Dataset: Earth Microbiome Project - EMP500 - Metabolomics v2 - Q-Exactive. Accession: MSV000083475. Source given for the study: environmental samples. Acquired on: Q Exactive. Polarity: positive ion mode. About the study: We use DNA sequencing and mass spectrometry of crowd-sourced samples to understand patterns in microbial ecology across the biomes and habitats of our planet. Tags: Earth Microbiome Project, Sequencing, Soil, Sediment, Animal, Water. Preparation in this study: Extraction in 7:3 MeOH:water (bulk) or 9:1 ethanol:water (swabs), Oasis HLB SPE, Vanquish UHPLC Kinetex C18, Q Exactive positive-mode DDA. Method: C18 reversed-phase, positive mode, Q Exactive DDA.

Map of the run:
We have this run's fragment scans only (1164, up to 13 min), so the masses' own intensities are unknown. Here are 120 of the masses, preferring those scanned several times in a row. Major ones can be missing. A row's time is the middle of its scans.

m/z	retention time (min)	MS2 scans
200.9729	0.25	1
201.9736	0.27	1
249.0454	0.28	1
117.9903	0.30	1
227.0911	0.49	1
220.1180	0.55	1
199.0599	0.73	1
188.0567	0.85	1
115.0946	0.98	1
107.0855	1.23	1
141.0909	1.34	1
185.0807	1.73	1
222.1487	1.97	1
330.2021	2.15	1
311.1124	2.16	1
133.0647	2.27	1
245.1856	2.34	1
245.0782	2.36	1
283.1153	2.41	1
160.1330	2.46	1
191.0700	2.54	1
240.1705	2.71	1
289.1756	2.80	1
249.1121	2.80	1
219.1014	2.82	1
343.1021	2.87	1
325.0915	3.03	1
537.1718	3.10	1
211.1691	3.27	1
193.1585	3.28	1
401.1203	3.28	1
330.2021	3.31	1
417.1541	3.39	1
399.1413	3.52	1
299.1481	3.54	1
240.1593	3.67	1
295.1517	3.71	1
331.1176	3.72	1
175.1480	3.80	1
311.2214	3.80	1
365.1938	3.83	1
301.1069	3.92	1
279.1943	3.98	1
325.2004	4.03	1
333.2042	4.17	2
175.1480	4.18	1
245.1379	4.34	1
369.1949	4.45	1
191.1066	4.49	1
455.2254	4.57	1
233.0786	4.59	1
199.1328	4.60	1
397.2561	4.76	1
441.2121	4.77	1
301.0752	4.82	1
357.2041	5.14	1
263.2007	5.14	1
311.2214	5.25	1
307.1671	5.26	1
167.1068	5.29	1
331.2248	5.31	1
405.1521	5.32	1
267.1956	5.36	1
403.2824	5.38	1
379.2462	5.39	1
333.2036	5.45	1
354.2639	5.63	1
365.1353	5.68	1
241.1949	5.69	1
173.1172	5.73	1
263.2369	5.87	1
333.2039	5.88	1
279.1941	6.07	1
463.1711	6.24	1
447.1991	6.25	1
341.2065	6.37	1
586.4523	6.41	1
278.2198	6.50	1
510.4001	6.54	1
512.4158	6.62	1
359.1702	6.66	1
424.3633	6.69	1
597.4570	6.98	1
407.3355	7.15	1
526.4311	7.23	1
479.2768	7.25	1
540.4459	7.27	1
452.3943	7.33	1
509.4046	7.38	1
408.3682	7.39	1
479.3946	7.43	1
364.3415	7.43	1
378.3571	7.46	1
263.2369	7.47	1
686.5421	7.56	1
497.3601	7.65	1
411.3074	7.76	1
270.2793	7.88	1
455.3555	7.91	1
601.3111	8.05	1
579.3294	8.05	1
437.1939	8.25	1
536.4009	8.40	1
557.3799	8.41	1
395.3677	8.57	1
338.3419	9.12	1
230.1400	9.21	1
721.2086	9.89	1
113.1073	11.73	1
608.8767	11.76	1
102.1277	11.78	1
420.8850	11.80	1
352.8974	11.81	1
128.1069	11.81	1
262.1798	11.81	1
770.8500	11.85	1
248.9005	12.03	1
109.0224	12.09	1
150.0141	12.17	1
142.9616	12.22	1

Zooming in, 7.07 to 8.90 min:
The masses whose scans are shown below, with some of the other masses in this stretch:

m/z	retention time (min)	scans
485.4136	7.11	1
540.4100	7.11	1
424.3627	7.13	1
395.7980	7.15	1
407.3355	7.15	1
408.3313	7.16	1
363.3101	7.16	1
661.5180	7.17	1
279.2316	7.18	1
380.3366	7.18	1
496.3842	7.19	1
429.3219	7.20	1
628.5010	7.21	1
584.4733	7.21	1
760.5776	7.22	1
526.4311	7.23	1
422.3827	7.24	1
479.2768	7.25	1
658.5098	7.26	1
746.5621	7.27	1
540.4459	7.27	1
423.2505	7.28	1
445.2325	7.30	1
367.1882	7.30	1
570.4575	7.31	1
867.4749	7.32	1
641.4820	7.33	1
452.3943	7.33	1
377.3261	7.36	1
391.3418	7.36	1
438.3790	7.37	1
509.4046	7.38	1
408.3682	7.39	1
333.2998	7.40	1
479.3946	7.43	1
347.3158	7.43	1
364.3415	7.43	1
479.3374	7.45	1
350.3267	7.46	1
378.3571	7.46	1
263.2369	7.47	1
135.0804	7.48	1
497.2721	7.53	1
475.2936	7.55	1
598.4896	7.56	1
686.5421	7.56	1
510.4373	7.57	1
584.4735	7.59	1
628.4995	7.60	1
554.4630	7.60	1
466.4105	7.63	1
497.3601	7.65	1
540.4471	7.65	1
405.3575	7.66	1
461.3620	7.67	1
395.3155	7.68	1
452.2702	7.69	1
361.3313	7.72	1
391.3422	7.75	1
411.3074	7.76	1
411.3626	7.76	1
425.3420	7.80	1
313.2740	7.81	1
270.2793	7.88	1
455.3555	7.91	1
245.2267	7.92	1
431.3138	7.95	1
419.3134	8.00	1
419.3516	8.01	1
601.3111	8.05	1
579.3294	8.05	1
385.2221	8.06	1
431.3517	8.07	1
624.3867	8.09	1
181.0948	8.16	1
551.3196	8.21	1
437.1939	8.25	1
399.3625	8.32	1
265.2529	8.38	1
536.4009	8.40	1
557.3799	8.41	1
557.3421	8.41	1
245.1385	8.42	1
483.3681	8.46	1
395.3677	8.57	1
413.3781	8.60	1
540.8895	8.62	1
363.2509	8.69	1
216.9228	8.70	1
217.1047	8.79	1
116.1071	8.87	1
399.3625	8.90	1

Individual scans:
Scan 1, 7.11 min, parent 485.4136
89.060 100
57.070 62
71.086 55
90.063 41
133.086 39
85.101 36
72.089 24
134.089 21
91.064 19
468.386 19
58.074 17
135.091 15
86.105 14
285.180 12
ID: Precursor loses NH3 to 468.386. Small ions: 133.086 C6H13O3+, 89.060 C4H9O2+, 85.101 C6H13+, 71.086 C5H11+, 57.070 C4H9+. No formula scored well. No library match.

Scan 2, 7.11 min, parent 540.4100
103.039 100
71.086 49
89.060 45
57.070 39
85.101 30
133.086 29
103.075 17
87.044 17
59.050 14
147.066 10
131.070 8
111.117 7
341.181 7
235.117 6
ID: Assigned ions: 103.039 C4H7O3+, 89.060 C4H9O2+, 71.086 C5H11+, 57.070 C4H9+. Tentatively CCCCCCCCCCCCCOCCOCCOCCOCCOCCOCCOCC(=O)O or a related isomer (C27H54O9, [M+NH4]+). Confidence 0.68. Likely class: Carboxylic acids and derivatives.

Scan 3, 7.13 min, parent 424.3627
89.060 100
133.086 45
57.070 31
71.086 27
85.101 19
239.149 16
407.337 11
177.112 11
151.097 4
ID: Precursor loses NH3 to 407.337. Peaks explained: 407.337 C22H47O6+, 239.149 C10H23O6+, 151.097 C6H15O4+, 85.101 C6H13+, 71.086 C5H11+, 57.070 C4H9+. Tentatively Laureth-5, CCCCCCCCCCCCOCCOCCOCCOCCOCCO or a related isomer (C22H46O6, [M+NH4]+). Confidence 0.69. Likely class: Organooxygen compounds.

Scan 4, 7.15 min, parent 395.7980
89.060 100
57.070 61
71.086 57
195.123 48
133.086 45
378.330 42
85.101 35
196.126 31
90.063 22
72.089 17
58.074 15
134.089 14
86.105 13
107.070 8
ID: Small ions: 133.086 C6H13O3+, 89.060 C4H9O2+, 85.101 C6H13+, 71.086 C5H11+, 57.070 C4H9+. No formula scored well. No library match.

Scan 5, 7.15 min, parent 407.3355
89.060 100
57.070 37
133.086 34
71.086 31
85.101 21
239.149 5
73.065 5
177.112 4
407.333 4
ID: Comes out with scan 3, and together they fit one molecule, C22H46O6, as [M+NH4]+ there and [M+H]+ here. Fragment formulas: 239.149 C10H23O6+, 85.101 C6H13+, 73.065 C4H9O+, 71.086 C5H11+, 57.070 C4H9+. Laureth-5, C22H46O6, [M+H]+, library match (level 2). SMILES C(CC)CCCCCCCCCOCCOCCOCCOCCOCCO Chain, branch and double-bond positions are not determined.

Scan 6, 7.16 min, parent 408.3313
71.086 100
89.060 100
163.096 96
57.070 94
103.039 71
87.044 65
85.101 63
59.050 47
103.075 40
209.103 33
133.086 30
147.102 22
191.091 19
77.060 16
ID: Ion C21H46NO6+, likely [M+NH4]+ of C21H42O6; structure open. Confidence 0.99.

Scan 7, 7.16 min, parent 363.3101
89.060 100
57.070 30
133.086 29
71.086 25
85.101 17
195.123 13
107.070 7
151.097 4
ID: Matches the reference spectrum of 3,6,9,12-Tetraoxatetracosan-1-ol. Formula C20H42O5, ion [M+H]+, structure CCCCCCCCCCCCOCCOCCOCCOCCO. Chain, branch and double-bond positions are not determined.

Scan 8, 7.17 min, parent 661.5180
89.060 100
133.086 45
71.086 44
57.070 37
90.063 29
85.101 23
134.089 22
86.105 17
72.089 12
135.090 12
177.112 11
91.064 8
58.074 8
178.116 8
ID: Ion formula probably C44H69O4+. Another ion of the same compound would help confirm this. Confidence 0.78.

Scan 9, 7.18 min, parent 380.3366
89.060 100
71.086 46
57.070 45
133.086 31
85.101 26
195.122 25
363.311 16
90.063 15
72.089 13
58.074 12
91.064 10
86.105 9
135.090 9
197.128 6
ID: Comes out with scan 7, and the two masses fit one molecule, C20H42O5, as [M+H]+ there and [M+NH4]+ here. Precursor loses NH3 to 363.311. [M+NH4]+ of C20H42O5; probably 3,6,9,12-Tetraoxatetracosan-1-ol, CCCCCCCCCCCCOCCOCCOCCOCCO or a near isomer. Confidence 0.77.

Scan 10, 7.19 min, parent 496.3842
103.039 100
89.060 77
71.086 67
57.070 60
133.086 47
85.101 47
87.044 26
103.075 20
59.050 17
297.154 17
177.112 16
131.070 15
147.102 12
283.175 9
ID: Tentatively CCCCCCCCCCCCCOCCOCCOCCOCCOCCOCC(=O)O or a related isomer (C25H50O8, [M+NH4]+). Confidence 0.60.

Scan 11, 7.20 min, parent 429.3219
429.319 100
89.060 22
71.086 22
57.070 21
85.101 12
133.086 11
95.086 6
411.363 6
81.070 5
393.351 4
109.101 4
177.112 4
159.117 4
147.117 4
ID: Small ions: 133.086 C6H13O3+, 89.060 C4H9O2+, 85.101 C6H13+, 71.086 C5H11+, 57.070 C4H9+. Candidate ion formulas, none certain: C24H45O6+, score 0.55. Top candidate: [M+H]+ of C24H44O6. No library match.

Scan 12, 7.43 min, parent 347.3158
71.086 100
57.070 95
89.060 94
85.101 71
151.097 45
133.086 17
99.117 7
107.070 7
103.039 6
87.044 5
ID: [M+H]+ of C20H42O4; probably 2-[2-(2-tetradecoxyethoxy)ethoxy]ethanol, CCCCCCCCCCCCCCOCCOCCOCCO or a near isomer. Confidence 0.70.

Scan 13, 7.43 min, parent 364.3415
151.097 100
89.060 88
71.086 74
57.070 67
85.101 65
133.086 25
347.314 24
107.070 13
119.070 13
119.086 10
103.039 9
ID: Comes out with scan 12, and the two masses fit one molecule, C20H42O4, as [M+H]+ there and [M+NH4]+ here. The ion is then C20H46NO4+.
Candidates for C20H42O4 [M+NH4]+, with the chance of each:
  2-[2-(2-tetradecoxyethoxy)ethoxy]ethanol, CCCCCCCCCCCCCCOCCOCCOCCO (44%)
  not listed (56%)

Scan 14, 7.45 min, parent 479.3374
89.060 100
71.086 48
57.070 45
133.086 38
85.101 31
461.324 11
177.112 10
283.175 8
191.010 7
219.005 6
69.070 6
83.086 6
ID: Ion formula C28H47O6+; adduct and structure open. Confidence 0.95.

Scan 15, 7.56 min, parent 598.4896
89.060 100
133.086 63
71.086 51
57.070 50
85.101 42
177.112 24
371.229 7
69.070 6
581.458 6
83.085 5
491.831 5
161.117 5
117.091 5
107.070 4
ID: Ion C31H68NO9+, likely [M+NH4]+ of C31H64O9; structure open. Confidence 0.98.

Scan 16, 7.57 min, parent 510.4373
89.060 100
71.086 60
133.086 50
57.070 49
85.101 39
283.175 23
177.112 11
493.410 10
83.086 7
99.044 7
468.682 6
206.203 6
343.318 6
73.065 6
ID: Ion C27H60NO7+, likely [M+NH4]+ of C27H56O7; structure open. Confidence 0.97. Likely class: Organooxygen compounds.
Candidates for C27H56O7 [M+NH4]+, with the chance of each:
  CCCCCCCCCCCCCCCOCCOCCOCCOCCOCCOCCO (56%)
  not listed (44%)

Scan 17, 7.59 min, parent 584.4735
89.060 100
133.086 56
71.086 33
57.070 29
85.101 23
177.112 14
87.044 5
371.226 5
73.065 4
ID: Assigned product ions: 133.086 C6H13O3+, 89.060 C4H9O2+, 71.086 C5H11+, 57.070 C4H9+. Ion C30H66NO9+, likely [M+NH4]+ of C30H62O9; structure open. Confidence 0.97.
Candidates for C30H62O9 [M+NH4]+, with the chance of each:
  CCCCCCCCCCCCCCOCCOCCOCCOCCOCCOCCOCCOCCO (50%)
  not listed (50%)

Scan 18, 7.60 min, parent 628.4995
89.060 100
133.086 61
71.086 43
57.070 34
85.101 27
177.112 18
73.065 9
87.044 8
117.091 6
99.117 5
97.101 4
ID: Ion C32H70NO10+, likely [M+NH4]+ of C32H66O10; structure open. Confidence 0.97. Likely class: Organooxygen compounds.
Candidates for C32H66O10 [M+NH4]+, with the chance of each:
  CCCCCCCCCCCCCCOCCOCCOCCOCCOCCOCCOCCOCCOCCO (50%)
  not listed (50%)

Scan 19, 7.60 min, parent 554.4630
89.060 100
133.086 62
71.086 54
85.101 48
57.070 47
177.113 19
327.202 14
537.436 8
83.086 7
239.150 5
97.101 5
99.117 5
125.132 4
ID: Assigned ions: 85.101 C6H13+, 71.086 C5H11+, 57.070 C4H9+. Ion C29H64NO8+, likely [M+NH4]+ of C29H60O8; structure open. Confidence 0.99.

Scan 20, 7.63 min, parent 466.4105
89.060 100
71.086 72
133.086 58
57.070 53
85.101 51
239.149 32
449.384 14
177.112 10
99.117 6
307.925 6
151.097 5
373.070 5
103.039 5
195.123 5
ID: Fragments: 449.384 C25H53O6+, 239.149 C10H23O6+, 99.117 C7H15+, 85.101 C6H13+, 71.086 C5H11+, 57.070 C4H9+. Ion C25H56NO6+, likely [M+NH4]+ of C25H52O6; structure open. Confidence 0.95.

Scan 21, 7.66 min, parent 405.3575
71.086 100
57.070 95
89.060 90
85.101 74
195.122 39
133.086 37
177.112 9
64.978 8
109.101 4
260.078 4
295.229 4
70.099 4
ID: Ion C23H49O5+, likely [M+H]+ of C23H48O5; structure open. Confidence 0.96.

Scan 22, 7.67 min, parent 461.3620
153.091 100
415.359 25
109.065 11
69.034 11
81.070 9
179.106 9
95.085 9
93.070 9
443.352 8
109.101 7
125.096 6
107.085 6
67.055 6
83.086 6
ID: Assigned product ions: 415.359 C28H47O2+, 153.091 C9H13O2+, 109.065 C7H9O+. Ion formula C29H49O4+; adduct and structure open. Confidence 0.99.

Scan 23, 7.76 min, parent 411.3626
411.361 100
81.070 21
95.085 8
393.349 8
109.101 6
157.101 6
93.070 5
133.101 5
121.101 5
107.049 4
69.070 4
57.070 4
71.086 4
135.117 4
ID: Ion formula C29H47O+; adduct and structure open. Confidence 0.99.
Candidates, with the chance of each:
  Stigmasta-3,5-dien-7-one, CCC(CCC(C)C1CCC2C3C(=O)C=C4C=CCCC4(C)C3CCC12C)C(C)C as [M+H]+ (24%)
  6alpha-hydroxystigmast-4-en-3-one, CCC(CCC(C)C1CCC2C3CC(O)C4=CC(=O)CCC4(C)C3CCC12C)C(C)C as [M+H-H2O]+ (9%)
  CCC(CCC(C)C1CCC2C3C(=O)C=C4CC(O)CCC4(C)C3CCC12C)C(C)C as [M+H-H2O]+ (3%)
  not listed (64%)

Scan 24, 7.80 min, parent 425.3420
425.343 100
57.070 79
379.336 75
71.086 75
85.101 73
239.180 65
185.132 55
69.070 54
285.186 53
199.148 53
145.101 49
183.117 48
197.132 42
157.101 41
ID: Peaks explained: 379.336 C28H43+, 57.070 C4H9+. Ion formula C29H45O2+; adduct and structure open. Confidence 0.93.

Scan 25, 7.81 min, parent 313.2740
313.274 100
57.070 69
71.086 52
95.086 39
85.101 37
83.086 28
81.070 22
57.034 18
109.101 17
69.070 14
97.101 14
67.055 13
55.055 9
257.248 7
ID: Ion formula C19H37O3+; adduct and structure open. Confidence 1.00.

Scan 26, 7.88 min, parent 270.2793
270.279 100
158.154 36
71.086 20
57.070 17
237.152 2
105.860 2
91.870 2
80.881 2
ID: Ion C17H36NO+, likely [M+H]+ of C17H35NO; structure open. Confidence 0.97.
Candidates for C17H35NO [M+H]+, with the chance of each:
  N,N-bis(2-ethylhexyl)formamide, CCCCC(CC)CN(C=O)CC(CC)CCCC (28%)
  N,N-dioctylformamide, CCCCCCCCN(C=O)CCCCCCCC (6%)
  N-octylnonanamide, CCCCCCCCNC(=O)CCCCCCCC (4%)
  not listed (62%)

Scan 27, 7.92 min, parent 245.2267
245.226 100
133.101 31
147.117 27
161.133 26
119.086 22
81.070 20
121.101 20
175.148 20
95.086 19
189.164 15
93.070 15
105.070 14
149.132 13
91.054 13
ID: Ion formula C18H29+; adduct and structure open. Confidence 1.00.

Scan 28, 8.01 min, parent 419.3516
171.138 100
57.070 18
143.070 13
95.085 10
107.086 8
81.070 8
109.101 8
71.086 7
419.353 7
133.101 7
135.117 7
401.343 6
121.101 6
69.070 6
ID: Ion formula C27H47O3+; adduct and structure open. Confidence 0.99.

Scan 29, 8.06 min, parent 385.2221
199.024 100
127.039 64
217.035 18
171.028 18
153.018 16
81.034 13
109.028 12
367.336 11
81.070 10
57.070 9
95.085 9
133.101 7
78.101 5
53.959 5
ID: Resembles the [M+H]+ spectrum of Dodecyl gallate (CCCCCCCCCCCCOC(=O)c1cc(O)c(O)c(O)c1, m/z 339.2166); the precursor differs by +CH2O2. 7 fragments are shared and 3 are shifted. Ion C20H33O7+, neutral C20H32O7. The formula is firmer than the structure.

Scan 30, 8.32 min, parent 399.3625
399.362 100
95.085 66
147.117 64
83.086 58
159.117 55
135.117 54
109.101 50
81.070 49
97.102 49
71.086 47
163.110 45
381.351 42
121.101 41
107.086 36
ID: Ion formula C28H47O+; adduct and structure open. Confidence 0.96.
Candidates for C28H46O [M+H]+, with the chance of each:
  ergosta-5,7-dien-3betabeta-ol, CC(C)C(C)CCC(C)C1CCC2C3=CC=C4CC(O)CCC4(C)C3CCC21C (21%)
  CCC(C=CC(C)C1CCC2C3CC=C4CC(O)CCC4(C)C3CCC12C)CC (17%)
  CC(C)C(C)CCC(C)C1CCC2C3CC(=O)C4CC=CCC4(C)C3CCC12C (11%)
  22-Dihydroergocalciferol, C=C1CCC(O)CC1=CC=C1CCCC2(C)C1CCC2C(C)CCC(C)C(C)C (5%)
  not listed (46%)

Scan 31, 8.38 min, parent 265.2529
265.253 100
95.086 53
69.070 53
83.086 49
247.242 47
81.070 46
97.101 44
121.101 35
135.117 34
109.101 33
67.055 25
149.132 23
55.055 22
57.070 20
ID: Assigned product ions: 95.086 C7H11+, 69.070 C5H9+. Ion formula C18H33O+; adduct and structure open. Confidence 1.00.

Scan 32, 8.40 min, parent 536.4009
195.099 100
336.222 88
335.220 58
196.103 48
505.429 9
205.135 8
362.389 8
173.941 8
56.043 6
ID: Ion formula probably C30H56NaO6+. What was isolated is the M+1 isotope of that ion. Confidence 0.53.

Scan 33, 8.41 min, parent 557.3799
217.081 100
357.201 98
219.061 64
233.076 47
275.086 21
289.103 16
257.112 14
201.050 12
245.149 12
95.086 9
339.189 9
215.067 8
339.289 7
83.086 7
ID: Small ions: 95.086 C7H11+, 83.086 C6H11+. No formula scored well. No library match.

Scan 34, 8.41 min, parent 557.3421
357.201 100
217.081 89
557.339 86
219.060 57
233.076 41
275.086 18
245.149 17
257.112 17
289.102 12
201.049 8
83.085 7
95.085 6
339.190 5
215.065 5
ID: Small ions: 95.085 C7H11+, 83.085 C6H11+. Candidate ion formulas, none certain: C30H54O5PS+, score 0.16. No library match.

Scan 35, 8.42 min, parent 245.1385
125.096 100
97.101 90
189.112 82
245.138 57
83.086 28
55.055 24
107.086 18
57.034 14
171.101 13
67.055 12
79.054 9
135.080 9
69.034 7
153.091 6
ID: Fragments: 125.096 C8H13O+, 97.101 C7H13+. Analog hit: Diethyl 2-methyl-3-oxosuccinate | CCOC(=O)C(=O)C(C)C(=O)OCC | [M+H]+ | delta +42.0470 | +C3H6. 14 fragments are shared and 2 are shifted. Ion C12H21O5+, neutral C12H20O5. The scaffold is a hypothesis.

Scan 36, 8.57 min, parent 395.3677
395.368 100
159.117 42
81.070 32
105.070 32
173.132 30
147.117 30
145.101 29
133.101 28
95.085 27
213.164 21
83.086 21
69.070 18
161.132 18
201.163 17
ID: Ion formula C29H47+; adduct and structure open. Confidence 0.97. Likely class: Steroids and steroid derivatives.
Candidates for C29H50O2 [M+H-2H2O]+, with the chance of each:
  Ikshusterol, CCC(CCC(C)C1CCC2C3C(O)C=C4CC(O)CCC4(C)C3CCC12C)C(C)C (9%)
  CCC(CCC(C)C1CCC2C3CC=C4CC(O)CCC4(C)C3CC(O)C12C)C(C)C (4%)
  not listed (87%)

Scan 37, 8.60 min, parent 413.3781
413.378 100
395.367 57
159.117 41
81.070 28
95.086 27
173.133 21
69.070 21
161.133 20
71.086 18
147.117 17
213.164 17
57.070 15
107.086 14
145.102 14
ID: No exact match. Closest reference: 7alpha-Hydroxycholesterol, CC(C)CCCC(C)C1CCC2C3C(O)C=C4CC(O)CCC4(C)C3CCC12C ([M+H-H2O]+ 385.3465), shifted by +28.0313 (+C2H4). (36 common, 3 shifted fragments) Ion formula C29H49O+.

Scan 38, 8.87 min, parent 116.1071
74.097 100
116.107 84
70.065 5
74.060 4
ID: Fragment formulas: 74.097 C4H12N+, 70.065 C4H8N+. Ion formula C6H14NO+; adduct and structure open. Confidence 1.00. Likely class: Carboxylic acids and derivatives.

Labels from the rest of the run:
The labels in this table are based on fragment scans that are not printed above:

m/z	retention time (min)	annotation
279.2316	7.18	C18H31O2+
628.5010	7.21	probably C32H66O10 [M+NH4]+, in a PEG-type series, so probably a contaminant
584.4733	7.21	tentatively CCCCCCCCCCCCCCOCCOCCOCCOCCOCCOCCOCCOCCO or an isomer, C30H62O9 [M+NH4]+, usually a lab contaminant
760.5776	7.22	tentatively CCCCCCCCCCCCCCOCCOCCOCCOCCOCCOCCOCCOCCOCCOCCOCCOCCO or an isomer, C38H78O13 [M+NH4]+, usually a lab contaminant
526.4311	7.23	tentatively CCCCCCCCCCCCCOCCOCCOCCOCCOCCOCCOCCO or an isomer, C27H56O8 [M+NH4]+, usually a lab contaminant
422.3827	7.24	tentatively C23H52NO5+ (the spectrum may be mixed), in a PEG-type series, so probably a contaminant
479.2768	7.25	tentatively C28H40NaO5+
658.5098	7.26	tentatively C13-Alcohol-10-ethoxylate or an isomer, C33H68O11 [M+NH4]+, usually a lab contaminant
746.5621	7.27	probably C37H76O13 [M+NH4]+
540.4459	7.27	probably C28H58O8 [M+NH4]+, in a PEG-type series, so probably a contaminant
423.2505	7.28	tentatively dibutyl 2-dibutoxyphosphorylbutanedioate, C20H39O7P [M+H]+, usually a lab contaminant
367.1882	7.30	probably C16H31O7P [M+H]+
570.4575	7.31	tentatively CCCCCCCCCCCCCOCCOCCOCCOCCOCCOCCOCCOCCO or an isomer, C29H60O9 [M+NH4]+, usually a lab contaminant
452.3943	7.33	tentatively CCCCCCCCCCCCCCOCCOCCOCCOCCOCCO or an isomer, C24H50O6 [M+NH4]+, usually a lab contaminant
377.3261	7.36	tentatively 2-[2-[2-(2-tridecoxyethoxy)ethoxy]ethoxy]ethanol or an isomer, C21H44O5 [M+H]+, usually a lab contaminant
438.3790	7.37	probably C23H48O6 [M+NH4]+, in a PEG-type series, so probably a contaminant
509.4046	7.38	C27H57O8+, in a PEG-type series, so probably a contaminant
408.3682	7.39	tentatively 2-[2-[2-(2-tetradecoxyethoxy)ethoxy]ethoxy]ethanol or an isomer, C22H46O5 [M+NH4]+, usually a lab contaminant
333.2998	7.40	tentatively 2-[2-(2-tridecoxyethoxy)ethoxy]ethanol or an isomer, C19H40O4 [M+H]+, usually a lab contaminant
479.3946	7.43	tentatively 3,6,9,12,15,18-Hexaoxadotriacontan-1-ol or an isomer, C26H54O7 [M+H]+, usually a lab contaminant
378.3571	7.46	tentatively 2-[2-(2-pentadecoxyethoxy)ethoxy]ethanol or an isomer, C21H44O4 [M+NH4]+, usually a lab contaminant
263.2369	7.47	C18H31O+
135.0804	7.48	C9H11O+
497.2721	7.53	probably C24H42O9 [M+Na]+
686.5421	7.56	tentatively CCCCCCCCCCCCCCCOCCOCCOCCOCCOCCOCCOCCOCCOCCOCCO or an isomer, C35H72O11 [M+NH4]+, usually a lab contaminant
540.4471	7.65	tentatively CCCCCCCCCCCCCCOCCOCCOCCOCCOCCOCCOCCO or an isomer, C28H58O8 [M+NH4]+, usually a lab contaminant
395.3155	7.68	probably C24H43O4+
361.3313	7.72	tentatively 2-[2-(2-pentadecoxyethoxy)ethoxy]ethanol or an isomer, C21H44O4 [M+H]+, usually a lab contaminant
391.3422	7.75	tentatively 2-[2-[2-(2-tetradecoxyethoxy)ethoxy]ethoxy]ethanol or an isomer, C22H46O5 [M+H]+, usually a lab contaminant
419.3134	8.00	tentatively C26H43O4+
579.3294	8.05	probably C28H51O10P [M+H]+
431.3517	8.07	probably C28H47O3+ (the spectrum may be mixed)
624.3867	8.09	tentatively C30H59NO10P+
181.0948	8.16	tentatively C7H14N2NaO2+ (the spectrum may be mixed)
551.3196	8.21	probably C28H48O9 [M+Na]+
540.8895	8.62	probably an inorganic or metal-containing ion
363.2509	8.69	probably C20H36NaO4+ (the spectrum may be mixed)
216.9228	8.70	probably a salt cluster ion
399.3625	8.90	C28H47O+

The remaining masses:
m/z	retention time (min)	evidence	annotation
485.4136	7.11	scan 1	not assigned
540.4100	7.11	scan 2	tentatively CCCCCCCCCCCCCOCCOCCOCCOCCOCCOCCOCC(=O)O or an isomer, C27H54O9 [M+NH4]+, usually a lab contaminant
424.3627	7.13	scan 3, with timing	probably [M+NH4]+ of the molecule that gives 407.3355 (putatively Laureth-5 or an isomer), usually a lab contaminant
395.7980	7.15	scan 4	not assigned
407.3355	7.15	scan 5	putatively Laureth-5 or an isomer, C22H46O6 [M+H]+, usually a lab contaminant
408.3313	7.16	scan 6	probably C21H42O6 [M+NH4]+, in a PEG-type series, so probably a contaminant
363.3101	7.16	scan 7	putatively 3,6,9,12-Tetraoxatetracosan-1-ol or an isomer, C20H42O5 [M+H]+, usually a lab contaminant
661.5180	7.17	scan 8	tentatively C44H69O4+
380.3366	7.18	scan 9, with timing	probably [M+NH4]+ of the molecule that gives 363.3101 (putatively 3,6,9,12-Tetraoxatetracosan-1-ol or an isomer), usually a lab contaminant
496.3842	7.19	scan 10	tentatively CCCCCCCCCCCCCOCCOCCOCCOCCOCCOCC(=O)O or an isomer, C25H50O8 [M+NH4]+, usually a lab contaminant
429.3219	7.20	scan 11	not assigned
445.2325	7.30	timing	probably [M+Na]+ of the molecule that gives 423.2505 (tentatively dibutyl 2-dibutoxyphosphorylbutanedioate), usually a lab contaminant
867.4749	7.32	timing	probably [2M+Na]+ of the molecule that gives 423.2505 (tentatively dibutyl 2-dibutoxyphosphorylbutanedioate), usually a lab contaminant
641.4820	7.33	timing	probably [M+H]+ of the molecule that gives 658.5098 (tentatively C13-Alcohol-10-ethoxylate or an isomer), usually a lab contaminant
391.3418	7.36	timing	probably [M+H]+ of the molecule that gives 408.3682 (C22H46O5), usually a lab contaminant
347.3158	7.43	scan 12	likely 2-[2-(2-tetradecoxyethoxy)ethoxy]ethanol or an isomer, C20H42O4 [M+H]+, usually a lab contaminant
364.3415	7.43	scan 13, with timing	probably [M+NH4]+ of the molecule that gives 347.3158 (likely 2-[2-(2-tetradecoxyethoxy)ethoxy]ethanol or an isomer), usually a lab contaminant
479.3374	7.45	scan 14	C28H47O6+
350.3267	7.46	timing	probably [M+NH4]+ of the molecule that gives 333.2998 (tentatively 2-[2-(2-tridecoxyethoxy)ethoxy]ethanol or an isomer), usually a lab contaminant
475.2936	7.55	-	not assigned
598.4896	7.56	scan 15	probably C31H64O9 [M+NH4]+, in a PEG-type series, so probably a contaminant
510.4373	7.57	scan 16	probably C27H56O7 [M+NH4]+, in a PEG-type series, so probably a contaminant
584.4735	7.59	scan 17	probably C30H62O9 [M+NH4]+, in a PEG-type series, so probably a contaminant
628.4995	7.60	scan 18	probably C32H66O10 [M+NH4]+, in a PEG-type series, so probably a contaminant
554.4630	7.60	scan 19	probably C29H60O8 [M+NH4]+, in a PEG-type series, so probably a contaminant
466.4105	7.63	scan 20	probably C25H52O6 [M+NH4]+, in a PEG-type series, so probably a contaminant
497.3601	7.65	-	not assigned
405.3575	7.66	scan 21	probably C23H48O5 [M+H]+
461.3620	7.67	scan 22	C29H49O4+
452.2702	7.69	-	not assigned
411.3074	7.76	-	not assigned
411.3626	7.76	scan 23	C29H47O+
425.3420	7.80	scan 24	C29H45O2+
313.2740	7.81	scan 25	C19H37O3+
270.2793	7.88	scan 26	probably C17H35NO [M+H]+
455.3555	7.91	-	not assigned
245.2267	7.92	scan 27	C18H29+
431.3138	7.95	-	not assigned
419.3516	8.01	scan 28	C27H47O3+
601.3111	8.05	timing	probably [M+Na]+ of the molecule that gives 579.3294 (C28H51O10P)
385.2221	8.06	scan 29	probably C20H32O7 [M+H]+
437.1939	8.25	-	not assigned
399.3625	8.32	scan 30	C28H47O+
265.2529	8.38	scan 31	C18H33O+
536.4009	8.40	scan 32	perhaps an isotope peak of C30H56NaO6+
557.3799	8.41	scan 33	not assigned
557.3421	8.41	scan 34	not assigned
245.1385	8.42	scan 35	probably C12H20O5 [M+H]+
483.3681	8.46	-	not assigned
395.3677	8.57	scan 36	C29H47+
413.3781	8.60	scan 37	C29H49O+
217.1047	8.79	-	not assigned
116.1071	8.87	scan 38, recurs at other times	C6H14NO+ (perhaps background, or a peak's tail)

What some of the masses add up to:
- At 7.15 min, 2 masses probably come from one molecule, putatively Laureth-5 or an isomer (C22H46O6), usually a lab contaminant: 407.3355 [M+H]+ and 424.3627 [M+NH4]+.
- At 7.16 min, 2 masses probably come from one molecule, putatively 3,6,9,12-Tetraoxatetracosan-1-ol or an isomer (C20H42O5), usually a lab contaminant: 363.3101 [M+H]+ and 380.3366 [M+NH4]+.
- At 7.26 min, 2 masses probably come from one molecule, tentatively C13-Alcohol-10-ethoxylate or an isomer (C33H68O11), usually a lab contaminant: 658.5098 [M+NH4]+ and 641.4820 [M+H]+.
- At 7.28 min, 3 masses probably come from one molecule, tentatively dibutyl 2-dibutoxyphosphorylbutanedioate (C20H39O7P), usually a lab contaminant: 423.2505 [M+H]+, 445.2325 [M+Na]+ and 867.4749 [2M+Na]+.
- At 7.39 min, 2 masses probably come from one molecule, tentatively 2-[2-[2-(2-tetradecoxyethoxy)ethoxy]ethoxy]ethanol or an isomer (C22H46O5), usually a lab contaminant: 408.3682 [M+NH4]+ and 391.3418 [M+H]+.
- At 7.40 min, 2 masses probably come from one molecule, tentatively 2-[2-(2-tridecoxyethoxy)ethoxy]ethanol or an isomer (C19H40O4), usually a lab contaminant: 333.2998 [M+H]+ and 350.3267 [M+NH4]+.
- At 7.43 min, 2 masses probably come from one molecule, likely 2-[2-(2-tetradecoxyethoxy)ethoxy]ethanol or an isomer (C20H42O4), usually a lab contaminant: 347.3158 [M+H]+ and 364.3415 [M+NH4]+.
- At 8.05 min, 2 masses probably come from one molecule, C28H51O10P: 579.3294 [M+H]+ and 601.3111 [M+Na]+.